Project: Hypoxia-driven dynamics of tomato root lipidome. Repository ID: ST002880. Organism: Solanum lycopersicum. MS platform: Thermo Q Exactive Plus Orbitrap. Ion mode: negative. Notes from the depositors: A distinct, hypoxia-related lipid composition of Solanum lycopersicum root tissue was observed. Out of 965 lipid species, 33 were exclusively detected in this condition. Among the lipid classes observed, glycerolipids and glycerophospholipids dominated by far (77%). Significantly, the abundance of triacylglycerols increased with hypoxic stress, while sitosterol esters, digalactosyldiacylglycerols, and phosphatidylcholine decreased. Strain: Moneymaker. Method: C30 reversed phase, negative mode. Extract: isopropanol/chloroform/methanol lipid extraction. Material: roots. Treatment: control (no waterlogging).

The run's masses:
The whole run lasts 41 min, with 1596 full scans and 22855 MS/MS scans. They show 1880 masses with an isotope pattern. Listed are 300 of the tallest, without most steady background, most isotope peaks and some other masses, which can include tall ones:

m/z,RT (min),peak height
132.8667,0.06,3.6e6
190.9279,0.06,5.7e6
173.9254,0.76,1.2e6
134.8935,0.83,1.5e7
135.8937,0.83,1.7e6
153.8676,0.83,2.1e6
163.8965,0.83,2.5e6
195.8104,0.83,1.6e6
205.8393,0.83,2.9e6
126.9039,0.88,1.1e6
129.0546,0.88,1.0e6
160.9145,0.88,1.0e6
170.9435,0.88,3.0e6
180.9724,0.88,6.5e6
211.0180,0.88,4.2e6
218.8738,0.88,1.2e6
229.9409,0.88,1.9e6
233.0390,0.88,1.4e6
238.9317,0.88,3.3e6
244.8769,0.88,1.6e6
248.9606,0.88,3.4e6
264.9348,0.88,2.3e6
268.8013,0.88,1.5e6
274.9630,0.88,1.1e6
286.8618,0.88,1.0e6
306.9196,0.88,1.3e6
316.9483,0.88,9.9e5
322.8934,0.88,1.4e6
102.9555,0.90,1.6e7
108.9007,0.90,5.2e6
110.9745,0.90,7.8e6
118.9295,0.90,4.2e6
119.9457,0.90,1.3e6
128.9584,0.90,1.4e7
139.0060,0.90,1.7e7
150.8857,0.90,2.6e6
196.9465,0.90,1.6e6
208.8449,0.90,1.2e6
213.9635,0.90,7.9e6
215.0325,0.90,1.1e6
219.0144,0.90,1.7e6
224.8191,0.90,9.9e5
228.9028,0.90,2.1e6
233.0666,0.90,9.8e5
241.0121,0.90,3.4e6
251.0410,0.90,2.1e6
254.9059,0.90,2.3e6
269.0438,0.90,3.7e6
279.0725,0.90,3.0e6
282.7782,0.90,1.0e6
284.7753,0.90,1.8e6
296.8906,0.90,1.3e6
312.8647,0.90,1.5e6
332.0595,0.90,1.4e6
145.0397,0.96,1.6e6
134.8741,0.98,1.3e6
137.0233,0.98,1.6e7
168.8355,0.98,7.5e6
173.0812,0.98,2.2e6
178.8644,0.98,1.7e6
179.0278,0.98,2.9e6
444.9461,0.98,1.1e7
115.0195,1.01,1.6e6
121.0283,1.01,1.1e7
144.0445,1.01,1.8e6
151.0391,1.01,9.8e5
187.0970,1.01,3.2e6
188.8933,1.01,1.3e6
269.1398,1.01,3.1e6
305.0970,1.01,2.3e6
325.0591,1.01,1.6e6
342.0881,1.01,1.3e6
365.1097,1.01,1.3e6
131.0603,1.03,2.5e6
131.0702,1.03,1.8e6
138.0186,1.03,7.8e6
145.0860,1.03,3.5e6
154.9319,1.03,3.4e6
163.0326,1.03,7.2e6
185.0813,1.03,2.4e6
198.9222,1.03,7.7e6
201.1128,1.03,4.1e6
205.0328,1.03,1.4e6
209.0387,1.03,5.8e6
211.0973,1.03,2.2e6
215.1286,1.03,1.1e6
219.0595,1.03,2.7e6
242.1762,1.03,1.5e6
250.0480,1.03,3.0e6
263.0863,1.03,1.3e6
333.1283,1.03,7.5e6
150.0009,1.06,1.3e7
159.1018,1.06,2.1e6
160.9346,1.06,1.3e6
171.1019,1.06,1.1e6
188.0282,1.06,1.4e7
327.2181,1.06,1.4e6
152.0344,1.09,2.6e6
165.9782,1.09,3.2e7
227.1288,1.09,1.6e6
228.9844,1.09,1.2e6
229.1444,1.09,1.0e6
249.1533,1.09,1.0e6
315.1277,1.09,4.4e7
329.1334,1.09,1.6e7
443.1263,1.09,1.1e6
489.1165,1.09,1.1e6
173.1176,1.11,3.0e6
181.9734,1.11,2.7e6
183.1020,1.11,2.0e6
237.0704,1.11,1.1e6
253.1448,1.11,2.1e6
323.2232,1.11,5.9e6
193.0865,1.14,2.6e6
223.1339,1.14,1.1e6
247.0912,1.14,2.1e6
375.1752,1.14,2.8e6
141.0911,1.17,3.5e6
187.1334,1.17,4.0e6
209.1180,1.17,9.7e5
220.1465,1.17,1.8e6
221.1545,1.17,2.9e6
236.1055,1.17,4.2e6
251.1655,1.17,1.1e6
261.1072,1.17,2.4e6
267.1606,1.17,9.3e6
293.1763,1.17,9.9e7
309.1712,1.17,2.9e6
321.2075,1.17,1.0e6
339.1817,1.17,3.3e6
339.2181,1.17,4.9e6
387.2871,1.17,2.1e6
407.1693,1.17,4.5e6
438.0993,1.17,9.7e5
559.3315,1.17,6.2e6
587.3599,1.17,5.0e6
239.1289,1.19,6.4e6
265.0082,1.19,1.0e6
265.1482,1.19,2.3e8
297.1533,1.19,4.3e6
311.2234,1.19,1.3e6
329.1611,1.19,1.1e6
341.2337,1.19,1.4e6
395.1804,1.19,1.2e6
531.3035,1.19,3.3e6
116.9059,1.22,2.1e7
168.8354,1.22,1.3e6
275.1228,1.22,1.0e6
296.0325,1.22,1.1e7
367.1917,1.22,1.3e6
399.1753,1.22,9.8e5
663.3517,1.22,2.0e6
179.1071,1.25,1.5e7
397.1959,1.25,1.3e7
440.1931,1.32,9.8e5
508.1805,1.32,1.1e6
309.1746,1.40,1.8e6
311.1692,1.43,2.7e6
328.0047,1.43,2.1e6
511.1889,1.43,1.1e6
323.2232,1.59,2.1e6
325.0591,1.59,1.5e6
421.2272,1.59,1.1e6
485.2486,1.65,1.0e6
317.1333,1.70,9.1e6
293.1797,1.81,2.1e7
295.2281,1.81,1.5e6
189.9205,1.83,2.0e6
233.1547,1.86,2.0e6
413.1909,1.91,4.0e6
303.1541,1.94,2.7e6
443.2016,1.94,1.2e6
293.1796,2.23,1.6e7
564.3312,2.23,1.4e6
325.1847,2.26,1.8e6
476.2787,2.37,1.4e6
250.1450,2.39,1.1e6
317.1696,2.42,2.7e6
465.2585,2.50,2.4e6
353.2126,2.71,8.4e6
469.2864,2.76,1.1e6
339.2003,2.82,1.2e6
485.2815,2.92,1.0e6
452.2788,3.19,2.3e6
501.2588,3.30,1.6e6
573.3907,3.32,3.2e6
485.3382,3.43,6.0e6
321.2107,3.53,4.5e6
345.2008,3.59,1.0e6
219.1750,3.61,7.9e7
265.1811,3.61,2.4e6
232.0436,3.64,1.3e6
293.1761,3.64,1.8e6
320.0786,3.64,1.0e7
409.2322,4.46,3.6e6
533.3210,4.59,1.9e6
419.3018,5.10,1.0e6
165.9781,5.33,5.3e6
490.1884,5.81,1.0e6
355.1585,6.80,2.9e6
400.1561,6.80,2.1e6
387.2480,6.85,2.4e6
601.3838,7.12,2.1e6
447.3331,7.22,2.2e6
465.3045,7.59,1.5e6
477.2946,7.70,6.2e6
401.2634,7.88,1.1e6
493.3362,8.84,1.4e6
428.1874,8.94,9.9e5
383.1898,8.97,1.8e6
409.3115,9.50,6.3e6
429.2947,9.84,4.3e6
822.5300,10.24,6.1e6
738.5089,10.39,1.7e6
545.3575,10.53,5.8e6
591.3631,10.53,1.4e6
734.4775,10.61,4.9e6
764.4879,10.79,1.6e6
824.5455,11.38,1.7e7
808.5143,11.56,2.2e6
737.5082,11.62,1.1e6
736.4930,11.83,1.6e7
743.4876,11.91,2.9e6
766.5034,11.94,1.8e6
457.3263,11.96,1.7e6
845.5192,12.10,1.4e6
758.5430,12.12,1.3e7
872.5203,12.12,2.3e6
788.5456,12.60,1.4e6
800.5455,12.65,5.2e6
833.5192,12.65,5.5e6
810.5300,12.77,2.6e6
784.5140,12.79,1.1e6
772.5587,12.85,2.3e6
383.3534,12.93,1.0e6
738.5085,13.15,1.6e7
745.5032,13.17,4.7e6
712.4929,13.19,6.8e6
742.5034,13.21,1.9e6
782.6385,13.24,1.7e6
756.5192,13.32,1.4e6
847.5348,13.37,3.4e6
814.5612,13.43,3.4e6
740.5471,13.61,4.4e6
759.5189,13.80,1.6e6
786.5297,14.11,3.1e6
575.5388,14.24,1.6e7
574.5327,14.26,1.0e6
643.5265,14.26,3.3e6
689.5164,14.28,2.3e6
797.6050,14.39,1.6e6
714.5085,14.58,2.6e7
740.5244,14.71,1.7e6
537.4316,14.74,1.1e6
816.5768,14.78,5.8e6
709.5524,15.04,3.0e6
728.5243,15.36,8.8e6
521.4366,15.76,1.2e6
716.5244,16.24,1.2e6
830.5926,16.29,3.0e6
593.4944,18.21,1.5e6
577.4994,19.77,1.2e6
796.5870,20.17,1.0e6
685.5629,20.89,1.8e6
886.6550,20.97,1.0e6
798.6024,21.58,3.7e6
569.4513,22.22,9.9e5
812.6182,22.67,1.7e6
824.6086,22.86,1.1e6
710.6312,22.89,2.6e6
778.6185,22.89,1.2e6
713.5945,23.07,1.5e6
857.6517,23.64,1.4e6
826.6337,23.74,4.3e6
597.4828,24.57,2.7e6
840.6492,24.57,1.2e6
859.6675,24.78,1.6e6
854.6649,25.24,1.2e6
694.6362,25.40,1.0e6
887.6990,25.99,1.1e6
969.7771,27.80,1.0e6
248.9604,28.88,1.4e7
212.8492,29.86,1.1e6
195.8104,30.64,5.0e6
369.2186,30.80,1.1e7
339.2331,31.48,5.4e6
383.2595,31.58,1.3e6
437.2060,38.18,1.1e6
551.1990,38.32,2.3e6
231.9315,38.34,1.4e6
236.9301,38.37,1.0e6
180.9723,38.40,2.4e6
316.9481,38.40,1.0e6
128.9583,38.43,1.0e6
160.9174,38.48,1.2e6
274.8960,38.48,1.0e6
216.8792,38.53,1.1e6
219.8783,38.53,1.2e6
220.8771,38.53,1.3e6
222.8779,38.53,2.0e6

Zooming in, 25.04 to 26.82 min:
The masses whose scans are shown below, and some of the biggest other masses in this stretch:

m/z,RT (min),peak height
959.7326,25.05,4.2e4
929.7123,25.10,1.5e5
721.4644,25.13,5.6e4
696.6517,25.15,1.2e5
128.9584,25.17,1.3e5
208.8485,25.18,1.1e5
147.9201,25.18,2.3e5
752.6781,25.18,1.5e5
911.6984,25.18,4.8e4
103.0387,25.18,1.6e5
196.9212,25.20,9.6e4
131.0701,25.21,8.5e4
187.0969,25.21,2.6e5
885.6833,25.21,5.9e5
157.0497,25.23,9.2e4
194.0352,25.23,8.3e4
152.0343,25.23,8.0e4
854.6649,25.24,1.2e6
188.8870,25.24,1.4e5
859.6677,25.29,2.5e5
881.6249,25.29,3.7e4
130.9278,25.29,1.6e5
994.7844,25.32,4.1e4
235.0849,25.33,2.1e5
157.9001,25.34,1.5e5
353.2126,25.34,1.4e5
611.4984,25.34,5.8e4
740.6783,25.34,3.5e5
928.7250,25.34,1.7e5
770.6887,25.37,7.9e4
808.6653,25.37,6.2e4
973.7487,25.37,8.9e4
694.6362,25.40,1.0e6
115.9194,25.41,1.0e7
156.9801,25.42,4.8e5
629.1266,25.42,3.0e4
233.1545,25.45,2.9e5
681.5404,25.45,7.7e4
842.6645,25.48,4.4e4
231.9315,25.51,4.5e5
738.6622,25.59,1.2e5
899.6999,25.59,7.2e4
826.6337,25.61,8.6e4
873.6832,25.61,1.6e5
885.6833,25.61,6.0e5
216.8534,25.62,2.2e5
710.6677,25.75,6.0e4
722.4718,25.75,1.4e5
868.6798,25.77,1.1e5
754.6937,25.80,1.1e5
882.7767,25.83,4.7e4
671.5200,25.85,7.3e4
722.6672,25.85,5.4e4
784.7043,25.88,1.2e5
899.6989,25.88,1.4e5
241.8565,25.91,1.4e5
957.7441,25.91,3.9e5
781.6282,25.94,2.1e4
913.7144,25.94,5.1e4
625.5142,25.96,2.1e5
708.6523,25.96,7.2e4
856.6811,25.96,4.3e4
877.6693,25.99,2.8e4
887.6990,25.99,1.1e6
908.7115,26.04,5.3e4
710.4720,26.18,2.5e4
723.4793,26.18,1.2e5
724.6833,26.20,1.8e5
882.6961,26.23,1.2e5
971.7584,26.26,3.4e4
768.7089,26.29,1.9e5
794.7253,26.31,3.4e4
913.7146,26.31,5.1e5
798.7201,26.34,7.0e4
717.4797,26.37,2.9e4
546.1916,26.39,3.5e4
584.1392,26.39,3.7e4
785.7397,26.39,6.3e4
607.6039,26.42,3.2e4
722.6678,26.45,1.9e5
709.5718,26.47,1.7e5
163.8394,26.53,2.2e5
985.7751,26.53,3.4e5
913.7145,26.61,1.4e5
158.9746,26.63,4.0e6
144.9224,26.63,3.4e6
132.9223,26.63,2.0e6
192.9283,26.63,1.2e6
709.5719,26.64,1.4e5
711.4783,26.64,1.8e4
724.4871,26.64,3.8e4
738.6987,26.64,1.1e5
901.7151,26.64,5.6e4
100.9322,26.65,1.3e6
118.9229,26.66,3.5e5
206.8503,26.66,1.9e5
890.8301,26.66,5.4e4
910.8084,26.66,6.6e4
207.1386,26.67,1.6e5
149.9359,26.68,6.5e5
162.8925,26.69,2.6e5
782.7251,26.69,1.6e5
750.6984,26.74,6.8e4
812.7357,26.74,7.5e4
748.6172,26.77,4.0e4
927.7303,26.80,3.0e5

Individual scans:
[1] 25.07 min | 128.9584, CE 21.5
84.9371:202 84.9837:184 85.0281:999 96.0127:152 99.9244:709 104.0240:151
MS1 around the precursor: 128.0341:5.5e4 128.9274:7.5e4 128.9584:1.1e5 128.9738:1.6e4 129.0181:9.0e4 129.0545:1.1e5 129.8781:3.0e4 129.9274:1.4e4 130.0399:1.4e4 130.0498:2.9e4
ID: Reads as inorganic or metal-containing ion. The spectrum may be mixed.

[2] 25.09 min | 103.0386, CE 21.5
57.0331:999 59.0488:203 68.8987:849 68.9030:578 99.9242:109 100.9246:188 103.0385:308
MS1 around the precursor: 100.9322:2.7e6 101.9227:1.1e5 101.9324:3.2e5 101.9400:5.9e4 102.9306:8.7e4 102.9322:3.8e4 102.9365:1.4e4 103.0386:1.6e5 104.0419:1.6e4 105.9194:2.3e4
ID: Precursor loses CO2 to 59.0488, CH2O2 to 57.0331.

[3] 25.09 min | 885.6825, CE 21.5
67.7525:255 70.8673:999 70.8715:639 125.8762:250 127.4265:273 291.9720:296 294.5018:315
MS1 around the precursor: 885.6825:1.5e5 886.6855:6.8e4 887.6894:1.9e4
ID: Ion formula probably C54H93O9-. This scan alone may not settle the call. Some main peaks are unassigned, so the spectrum may be mixed.

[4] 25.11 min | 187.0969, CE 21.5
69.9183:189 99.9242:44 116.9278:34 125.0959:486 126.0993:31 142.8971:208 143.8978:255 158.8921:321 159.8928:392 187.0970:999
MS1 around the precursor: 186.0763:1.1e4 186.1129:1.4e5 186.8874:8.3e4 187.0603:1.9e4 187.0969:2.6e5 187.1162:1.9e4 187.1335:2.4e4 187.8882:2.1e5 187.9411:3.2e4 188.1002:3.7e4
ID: Reads as inorganic or metal-containing ion. This scan alone may not settle the call.

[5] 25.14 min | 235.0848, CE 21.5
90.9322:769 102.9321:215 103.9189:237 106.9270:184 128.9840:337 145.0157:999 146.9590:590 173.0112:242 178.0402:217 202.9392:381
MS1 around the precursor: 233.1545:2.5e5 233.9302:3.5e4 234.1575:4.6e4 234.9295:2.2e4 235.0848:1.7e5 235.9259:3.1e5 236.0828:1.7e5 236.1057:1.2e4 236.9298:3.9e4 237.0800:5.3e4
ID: Reads as inorganic or metal-containing ion. This scan alone may not settle the call.

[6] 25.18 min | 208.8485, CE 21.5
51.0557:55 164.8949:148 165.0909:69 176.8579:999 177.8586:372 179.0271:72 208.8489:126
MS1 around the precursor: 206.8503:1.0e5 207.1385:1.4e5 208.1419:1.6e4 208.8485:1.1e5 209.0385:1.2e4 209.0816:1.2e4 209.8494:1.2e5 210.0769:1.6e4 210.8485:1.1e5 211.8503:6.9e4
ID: Reads as inorganic or metal-containing ion.

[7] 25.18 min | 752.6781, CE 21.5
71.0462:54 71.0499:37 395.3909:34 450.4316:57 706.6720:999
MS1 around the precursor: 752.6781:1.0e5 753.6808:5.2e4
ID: Fragments: 706.6720 C45H88NO4-, 450.4316 C29H56NO2-. Composition C46H90NO6-; not identified further.

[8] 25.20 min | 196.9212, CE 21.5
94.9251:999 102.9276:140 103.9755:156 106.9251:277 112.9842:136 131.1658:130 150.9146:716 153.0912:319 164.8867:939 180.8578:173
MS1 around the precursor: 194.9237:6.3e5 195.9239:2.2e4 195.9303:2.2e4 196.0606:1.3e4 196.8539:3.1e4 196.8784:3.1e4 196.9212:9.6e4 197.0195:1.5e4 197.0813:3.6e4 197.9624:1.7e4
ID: Reads as inorganic or metal-containing ion. The spectrum may be mixed.

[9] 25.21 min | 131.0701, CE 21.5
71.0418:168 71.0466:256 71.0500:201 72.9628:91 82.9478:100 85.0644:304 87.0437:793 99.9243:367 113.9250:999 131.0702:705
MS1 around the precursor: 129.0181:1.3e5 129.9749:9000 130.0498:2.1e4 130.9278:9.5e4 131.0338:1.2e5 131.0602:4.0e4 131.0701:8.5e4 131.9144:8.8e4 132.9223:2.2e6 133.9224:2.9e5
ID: Precursor loses CH2O2 to 85.0644. The spectrum may be mixed.

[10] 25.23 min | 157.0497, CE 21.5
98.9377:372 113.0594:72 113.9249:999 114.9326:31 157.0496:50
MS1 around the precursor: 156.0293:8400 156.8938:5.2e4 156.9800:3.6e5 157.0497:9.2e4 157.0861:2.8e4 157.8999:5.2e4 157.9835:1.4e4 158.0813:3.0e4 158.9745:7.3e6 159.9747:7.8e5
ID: Reads as inorganic or metal-containing ion. The spectrum may be mixed.

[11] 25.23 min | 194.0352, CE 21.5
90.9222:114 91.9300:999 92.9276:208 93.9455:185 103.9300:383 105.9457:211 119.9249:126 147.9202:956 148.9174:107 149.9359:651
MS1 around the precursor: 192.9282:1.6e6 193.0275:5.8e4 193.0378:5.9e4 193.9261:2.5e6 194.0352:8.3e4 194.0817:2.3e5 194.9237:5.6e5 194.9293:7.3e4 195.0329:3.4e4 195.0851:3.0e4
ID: Reads as inorganic or metal-containing ion. The spectrum may be mixed.

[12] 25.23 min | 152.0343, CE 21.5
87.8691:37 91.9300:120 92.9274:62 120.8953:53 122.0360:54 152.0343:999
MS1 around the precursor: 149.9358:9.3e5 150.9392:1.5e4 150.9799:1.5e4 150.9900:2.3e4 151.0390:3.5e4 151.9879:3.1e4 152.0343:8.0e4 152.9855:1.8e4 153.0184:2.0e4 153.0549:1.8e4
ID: Reads as inorganic or metal-containing ion. This scan alone may not settle the call.

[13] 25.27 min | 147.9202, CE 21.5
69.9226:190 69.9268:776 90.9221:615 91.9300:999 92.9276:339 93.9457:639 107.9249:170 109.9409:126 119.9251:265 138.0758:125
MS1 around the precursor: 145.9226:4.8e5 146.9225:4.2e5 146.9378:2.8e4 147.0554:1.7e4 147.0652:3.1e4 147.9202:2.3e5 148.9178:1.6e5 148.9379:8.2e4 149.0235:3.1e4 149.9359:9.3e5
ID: Reads as inorganic or metal-containing ion.

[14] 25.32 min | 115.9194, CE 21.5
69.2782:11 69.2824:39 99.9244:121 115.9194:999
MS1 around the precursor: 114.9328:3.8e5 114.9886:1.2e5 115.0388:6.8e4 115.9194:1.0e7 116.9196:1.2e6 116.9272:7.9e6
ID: Reads as inorganic or metal-containing ion. This scan alone may not settle the call.

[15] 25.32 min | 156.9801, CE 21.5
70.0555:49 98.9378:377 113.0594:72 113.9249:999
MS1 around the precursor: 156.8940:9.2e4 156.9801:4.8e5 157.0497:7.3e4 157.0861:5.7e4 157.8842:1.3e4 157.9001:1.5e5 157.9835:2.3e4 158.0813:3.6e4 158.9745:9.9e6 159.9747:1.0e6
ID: Reads as inorganic or metal-containing ion.

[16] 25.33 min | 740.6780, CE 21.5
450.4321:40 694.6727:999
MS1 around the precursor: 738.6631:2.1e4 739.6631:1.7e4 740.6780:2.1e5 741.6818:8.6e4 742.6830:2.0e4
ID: Composition C45H90NO6-; not identified further.

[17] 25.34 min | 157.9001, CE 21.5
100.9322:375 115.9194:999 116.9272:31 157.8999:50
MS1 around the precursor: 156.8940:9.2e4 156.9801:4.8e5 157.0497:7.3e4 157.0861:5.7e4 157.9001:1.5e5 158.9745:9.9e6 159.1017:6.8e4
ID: Reads as inorganic or metal-containing ion.

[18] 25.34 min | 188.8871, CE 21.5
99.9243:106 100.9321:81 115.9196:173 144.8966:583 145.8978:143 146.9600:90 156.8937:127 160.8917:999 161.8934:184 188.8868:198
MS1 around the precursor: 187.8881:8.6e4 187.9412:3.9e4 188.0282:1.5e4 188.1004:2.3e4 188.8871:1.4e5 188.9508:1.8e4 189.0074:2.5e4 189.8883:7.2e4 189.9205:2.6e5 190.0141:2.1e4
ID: Reads as inorganic or metal-containing ion.

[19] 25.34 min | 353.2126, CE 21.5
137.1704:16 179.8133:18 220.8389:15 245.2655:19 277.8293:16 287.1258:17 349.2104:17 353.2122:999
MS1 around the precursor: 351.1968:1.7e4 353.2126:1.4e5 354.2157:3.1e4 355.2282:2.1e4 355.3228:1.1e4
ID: Ion formula probably C23H29O3-. This scan alone may not settle the call.

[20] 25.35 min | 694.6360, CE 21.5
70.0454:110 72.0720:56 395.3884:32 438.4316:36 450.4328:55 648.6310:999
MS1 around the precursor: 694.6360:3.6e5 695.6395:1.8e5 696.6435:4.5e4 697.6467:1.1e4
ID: Peaks explained: 648.6310 C42H82NO3-, 450.4328 C29H56NO2-. Composition C43H84NO5-; not identified further.

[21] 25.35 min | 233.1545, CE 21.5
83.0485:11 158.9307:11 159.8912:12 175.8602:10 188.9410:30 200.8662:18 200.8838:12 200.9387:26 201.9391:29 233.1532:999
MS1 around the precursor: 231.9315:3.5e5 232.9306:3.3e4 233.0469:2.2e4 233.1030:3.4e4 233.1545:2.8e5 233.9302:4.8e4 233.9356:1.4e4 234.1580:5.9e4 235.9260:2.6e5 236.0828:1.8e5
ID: Reads as inorganic or metal-containing ion. This scan alone may not settle the call.

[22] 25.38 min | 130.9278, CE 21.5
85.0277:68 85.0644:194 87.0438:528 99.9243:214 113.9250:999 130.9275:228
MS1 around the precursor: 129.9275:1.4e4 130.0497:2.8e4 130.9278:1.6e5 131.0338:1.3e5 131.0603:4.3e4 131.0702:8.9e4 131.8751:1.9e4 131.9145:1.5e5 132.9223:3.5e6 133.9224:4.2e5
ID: Reads as inorganic or metal-containing ion. The spectrum may be mixed.

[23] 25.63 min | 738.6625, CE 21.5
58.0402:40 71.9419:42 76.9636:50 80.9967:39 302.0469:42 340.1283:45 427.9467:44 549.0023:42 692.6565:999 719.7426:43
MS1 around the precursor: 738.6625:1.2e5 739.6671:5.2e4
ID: Composition C45H88NO6-; not identified further.

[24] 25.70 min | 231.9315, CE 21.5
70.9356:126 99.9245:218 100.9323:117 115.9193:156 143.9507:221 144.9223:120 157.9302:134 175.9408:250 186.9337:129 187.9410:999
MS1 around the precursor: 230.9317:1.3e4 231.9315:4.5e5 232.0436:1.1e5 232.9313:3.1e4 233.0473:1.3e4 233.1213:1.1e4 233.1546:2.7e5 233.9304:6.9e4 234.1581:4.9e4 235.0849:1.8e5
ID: Reads as inorganic or metal-containing ion.

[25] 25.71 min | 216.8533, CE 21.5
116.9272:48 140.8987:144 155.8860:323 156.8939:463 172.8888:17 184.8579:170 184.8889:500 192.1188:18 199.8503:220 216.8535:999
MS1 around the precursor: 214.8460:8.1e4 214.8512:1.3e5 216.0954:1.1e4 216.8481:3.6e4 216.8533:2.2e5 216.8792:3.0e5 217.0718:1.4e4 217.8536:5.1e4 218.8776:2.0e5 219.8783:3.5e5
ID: Reads as inorganic or metal-containing ion. The spectrum may be mixed.

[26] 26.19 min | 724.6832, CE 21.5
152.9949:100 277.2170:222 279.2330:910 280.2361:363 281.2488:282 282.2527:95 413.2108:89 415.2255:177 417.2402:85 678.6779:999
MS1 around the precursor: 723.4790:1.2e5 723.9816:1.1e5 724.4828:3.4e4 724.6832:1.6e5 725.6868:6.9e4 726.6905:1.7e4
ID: Assigned product ions: 678.6779 C44H88NO3-, 281.2488 C18H33O2-, 279.2330 C18H31O2-. Composition C45H90NO5-; not identified further.

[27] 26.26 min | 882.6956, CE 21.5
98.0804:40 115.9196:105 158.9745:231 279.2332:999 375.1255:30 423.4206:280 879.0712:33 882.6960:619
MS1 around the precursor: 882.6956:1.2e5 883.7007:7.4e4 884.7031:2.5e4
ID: Fragments: 423.4206 C28H55O2-, 279.2332 C18H31O2-. Composition C51H97NO8P-; not identified further. Class: Glycerophospholipids.

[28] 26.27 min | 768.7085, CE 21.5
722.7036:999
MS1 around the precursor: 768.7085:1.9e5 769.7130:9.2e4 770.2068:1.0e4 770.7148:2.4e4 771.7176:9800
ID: Composition C47H94NO6-; not identified further. Class: Sphingolipids.

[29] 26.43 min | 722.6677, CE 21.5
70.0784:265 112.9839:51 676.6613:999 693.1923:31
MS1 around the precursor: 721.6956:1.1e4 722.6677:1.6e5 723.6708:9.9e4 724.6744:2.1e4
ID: Composition C45H88NO5-; not identified further. Class: Sphingolipids.

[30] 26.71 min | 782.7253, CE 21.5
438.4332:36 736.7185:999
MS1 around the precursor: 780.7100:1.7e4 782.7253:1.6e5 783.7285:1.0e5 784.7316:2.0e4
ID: Composition C48H96NO6-; not identified further. Class: Sphingolipids.

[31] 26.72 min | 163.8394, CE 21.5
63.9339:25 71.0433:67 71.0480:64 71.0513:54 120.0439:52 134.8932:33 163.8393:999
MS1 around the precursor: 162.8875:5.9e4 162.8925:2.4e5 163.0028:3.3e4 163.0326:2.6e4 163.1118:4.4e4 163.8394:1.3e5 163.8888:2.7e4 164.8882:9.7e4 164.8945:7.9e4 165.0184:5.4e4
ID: Reads as inorganic or metal-containing ion. This scan alone may not settle the call.

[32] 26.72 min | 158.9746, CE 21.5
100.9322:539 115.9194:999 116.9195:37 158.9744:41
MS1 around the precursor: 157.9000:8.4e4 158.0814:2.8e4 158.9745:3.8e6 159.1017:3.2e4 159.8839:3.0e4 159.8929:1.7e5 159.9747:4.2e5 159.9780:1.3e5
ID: Reads as inorganic or metal-containing ion.

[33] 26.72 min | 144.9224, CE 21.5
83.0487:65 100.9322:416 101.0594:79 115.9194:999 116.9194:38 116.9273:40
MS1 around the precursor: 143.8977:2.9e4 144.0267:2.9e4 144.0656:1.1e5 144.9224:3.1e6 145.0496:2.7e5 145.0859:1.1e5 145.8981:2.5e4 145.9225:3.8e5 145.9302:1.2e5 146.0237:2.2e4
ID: Reads as inorganic or metal-containing ion.

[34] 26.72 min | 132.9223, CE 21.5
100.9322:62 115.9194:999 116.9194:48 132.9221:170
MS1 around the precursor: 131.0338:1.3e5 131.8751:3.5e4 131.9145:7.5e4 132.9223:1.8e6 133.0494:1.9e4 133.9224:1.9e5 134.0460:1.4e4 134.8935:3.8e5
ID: Reads as inorganic or metal-containing ion. This scan alone may not settle the call.

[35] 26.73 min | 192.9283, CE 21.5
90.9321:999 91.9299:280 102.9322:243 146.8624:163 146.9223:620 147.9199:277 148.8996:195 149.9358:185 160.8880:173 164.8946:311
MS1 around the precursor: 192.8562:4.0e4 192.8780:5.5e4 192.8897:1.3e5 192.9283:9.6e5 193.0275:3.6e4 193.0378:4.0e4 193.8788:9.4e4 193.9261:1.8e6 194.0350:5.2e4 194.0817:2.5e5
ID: Reads as inorganic or metal-containing ion.

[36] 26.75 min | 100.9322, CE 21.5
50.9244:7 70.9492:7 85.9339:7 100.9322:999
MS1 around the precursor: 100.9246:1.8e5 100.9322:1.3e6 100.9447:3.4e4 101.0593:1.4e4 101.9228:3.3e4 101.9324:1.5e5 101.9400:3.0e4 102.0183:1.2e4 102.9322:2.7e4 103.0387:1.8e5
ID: Reads as inorganic or metal-containing ion. This scan alone may not settle the call.

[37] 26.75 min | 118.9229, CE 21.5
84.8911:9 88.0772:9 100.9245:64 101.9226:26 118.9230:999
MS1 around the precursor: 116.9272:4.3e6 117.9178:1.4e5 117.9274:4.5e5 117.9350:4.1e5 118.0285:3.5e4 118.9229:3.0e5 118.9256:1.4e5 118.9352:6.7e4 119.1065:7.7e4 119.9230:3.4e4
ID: Reads as inorganic or metal-containing ion. The spectrum may be mixed.

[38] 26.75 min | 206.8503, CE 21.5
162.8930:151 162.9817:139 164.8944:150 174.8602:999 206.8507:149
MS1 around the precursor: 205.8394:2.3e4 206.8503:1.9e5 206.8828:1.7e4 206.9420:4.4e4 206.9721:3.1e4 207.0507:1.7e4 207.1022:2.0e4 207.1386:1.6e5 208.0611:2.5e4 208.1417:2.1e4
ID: Reads as inorganic or metal-containing ion. The spectrum may be mixed.

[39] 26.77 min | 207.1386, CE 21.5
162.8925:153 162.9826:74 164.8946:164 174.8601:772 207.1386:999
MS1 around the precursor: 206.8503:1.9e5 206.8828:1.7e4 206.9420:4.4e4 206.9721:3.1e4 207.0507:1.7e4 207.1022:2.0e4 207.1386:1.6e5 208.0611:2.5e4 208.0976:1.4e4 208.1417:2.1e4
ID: Reads as inorganic or metal-containing ion. The spectrum may be mixed.

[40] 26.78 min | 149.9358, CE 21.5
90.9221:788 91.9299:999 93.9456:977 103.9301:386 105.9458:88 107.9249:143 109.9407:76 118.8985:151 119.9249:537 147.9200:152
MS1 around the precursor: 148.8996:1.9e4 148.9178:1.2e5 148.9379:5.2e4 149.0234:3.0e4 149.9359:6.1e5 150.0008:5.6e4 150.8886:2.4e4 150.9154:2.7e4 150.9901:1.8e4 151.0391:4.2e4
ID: Reads as inorganic or metal-containing ion.

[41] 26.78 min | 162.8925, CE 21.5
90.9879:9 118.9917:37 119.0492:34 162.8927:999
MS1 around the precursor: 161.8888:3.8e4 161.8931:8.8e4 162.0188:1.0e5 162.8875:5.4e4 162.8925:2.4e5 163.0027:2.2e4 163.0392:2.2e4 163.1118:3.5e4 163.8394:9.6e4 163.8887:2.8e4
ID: Reads as inorganic or metal-containing ion. This scan alone may not settle the call.

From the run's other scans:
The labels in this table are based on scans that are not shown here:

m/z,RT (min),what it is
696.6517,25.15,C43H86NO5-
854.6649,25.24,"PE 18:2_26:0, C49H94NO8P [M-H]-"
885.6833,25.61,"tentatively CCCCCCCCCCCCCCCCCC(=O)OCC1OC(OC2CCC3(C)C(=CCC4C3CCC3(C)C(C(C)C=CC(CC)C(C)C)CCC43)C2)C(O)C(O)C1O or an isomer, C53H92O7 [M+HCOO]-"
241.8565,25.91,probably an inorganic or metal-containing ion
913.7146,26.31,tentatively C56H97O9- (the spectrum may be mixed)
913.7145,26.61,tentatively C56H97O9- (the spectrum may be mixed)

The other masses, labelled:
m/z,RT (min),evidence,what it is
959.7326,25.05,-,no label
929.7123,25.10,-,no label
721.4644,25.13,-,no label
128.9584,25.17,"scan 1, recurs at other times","probably an inorganic or metal-containing ion (perhaps background, or a peak's tail)"
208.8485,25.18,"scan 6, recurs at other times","probably an inorganic or metal-containing ion (perhaps background, or a peak's tail)"
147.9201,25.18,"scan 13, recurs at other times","probably an inorganic or metal-containing ion (perhaps background, or a peak's tail)"
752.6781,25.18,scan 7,C46H90NO6-
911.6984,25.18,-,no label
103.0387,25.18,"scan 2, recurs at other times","no label (perhaps background, or a peak's tail)"
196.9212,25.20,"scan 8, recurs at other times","probably an inorganic or metal-containing ion (perhaps background, or a peak's tail)"
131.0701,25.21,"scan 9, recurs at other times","no label (perhaps background, or a peak's tail)"
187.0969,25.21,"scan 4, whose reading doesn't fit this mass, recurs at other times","no label (perhaps background, or a peak's tail)"
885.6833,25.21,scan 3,tentatively C54H93O9- (the spectrum may be mixed)
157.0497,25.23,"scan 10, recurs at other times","probably an inorganic or metal-containing ion (perhaps background, or a peak's tail)"
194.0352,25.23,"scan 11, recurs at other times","probably an inorganic or metal-containing ion (perhaps background, or a peak's tail)"
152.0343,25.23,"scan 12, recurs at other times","probably an inorganic or metal-containing ion (perhaps background, or a peak's tail)"
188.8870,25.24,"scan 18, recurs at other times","probably an inorganic or metal-containing ion (perhaps background, or a peak's tail)"
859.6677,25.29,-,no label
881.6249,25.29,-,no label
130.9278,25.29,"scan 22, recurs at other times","probably an inorganic or metal-containing ion (perhaps background, or a peak's tail)"
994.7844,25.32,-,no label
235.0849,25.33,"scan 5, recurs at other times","probably an inorganic or metal-containing ion (perhaps background, or a peak's tail)"
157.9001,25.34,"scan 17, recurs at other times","probably an inorganic or metal-containing ion (perhaps background, or a peak's tail)"
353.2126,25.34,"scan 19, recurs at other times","tentatively C23H29O3- (perhaps background, or a peak's tail)"
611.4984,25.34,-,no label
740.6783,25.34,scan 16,C45H90NO6-
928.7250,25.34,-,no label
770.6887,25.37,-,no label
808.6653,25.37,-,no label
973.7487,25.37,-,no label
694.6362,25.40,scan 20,C43H84NO5-
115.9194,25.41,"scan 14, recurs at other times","probably an inorganic or metal-containing ion (perhaps background, or a peak's tail)"
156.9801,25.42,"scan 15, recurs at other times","probably an inorganic or metal-containing ion (perhaps background, or a peak's tail)"
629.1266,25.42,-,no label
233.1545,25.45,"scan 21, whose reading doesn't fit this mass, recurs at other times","no label (perhaps background, or a peak's tail)"
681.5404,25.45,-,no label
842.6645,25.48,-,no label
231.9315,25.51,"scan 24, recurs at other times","probably an inorganic or metal-containing ion (perhaps background, or a peak's tail)"
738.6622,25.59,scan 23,C45H88NO6-
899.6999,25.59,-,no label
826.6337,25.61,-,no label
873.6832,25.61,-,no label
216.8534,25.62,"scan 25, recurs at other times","probably an inorganic or metal-containing ion (perhaps background, or a peak's tail)"
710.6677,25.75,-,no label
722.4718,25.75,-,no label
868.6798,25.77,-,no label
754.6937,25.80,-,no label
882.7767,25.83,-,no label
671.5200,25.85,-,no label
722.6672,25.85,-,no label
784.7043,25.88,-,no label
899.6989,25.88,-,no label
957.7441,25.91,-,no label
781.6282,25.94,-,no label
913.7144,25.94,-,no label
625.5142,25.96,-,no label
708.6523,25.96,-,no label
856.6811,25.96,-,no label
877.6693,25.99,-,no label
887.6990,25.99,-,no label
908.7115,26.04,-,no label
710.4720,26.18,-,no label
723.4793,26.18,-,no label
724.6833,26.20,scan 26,C45H90NO5-
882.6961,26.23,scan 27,C51H97NO8P-
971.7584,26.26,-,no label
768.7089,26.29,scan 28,C47H94NO6-
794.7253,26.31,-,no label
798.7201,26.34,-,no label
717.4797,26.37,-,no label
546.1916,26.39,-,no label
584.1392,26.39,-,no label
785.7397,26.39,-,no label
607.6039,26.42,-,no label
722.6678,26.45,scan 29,C45H88NO5-
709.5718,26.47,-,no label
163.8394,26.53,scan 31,probably an inorganic or metal-containing ion
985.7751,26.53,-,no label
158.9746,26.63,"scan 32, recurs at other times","probably an inorganic or metal-containing ion (perhaps background, or a peak's tail)"
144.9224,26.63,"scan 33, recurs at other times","probably an inorganic or metal-containing ion (perhaps background, or a peak's tail)"
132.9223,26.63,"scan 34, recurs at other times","probably an inorganic or metal-containing ion (perhaps background, or a peak's tail)"
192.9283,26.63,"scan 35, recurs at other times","probably an inorganic or metal-containing ion (perhaps background, or a peak's tail)"
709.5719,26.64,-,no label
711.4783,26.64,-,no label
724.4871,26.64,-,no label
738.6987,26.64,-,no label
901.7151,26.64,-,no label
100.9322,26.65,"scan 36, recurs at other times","probably an inorganic or metal-containing ion (perhaps background, or a peak's tail)"
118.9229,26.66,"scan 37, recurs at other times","probably an inorganic or metal-containing ion (perhaps background, or a peak's tail)"
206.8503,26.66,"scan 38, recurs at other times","probably an inorganic or metal-containing ion (perhaps background, or a peak's tail)"
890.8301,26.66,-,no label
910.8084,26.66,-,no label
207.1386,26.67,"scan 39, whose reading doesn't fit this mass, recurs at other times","no label (perhaps background, or a peak's tail)"
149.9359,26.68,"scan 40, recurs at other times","probably an inorganic or metal-containing ion (perhaps background, or a peak's tail)"
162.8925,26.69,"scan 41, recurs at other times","probably an inorganic or metal-containing ion (perhaps background, or a peak's tail)"
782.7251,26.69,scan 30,C48H96NO6-
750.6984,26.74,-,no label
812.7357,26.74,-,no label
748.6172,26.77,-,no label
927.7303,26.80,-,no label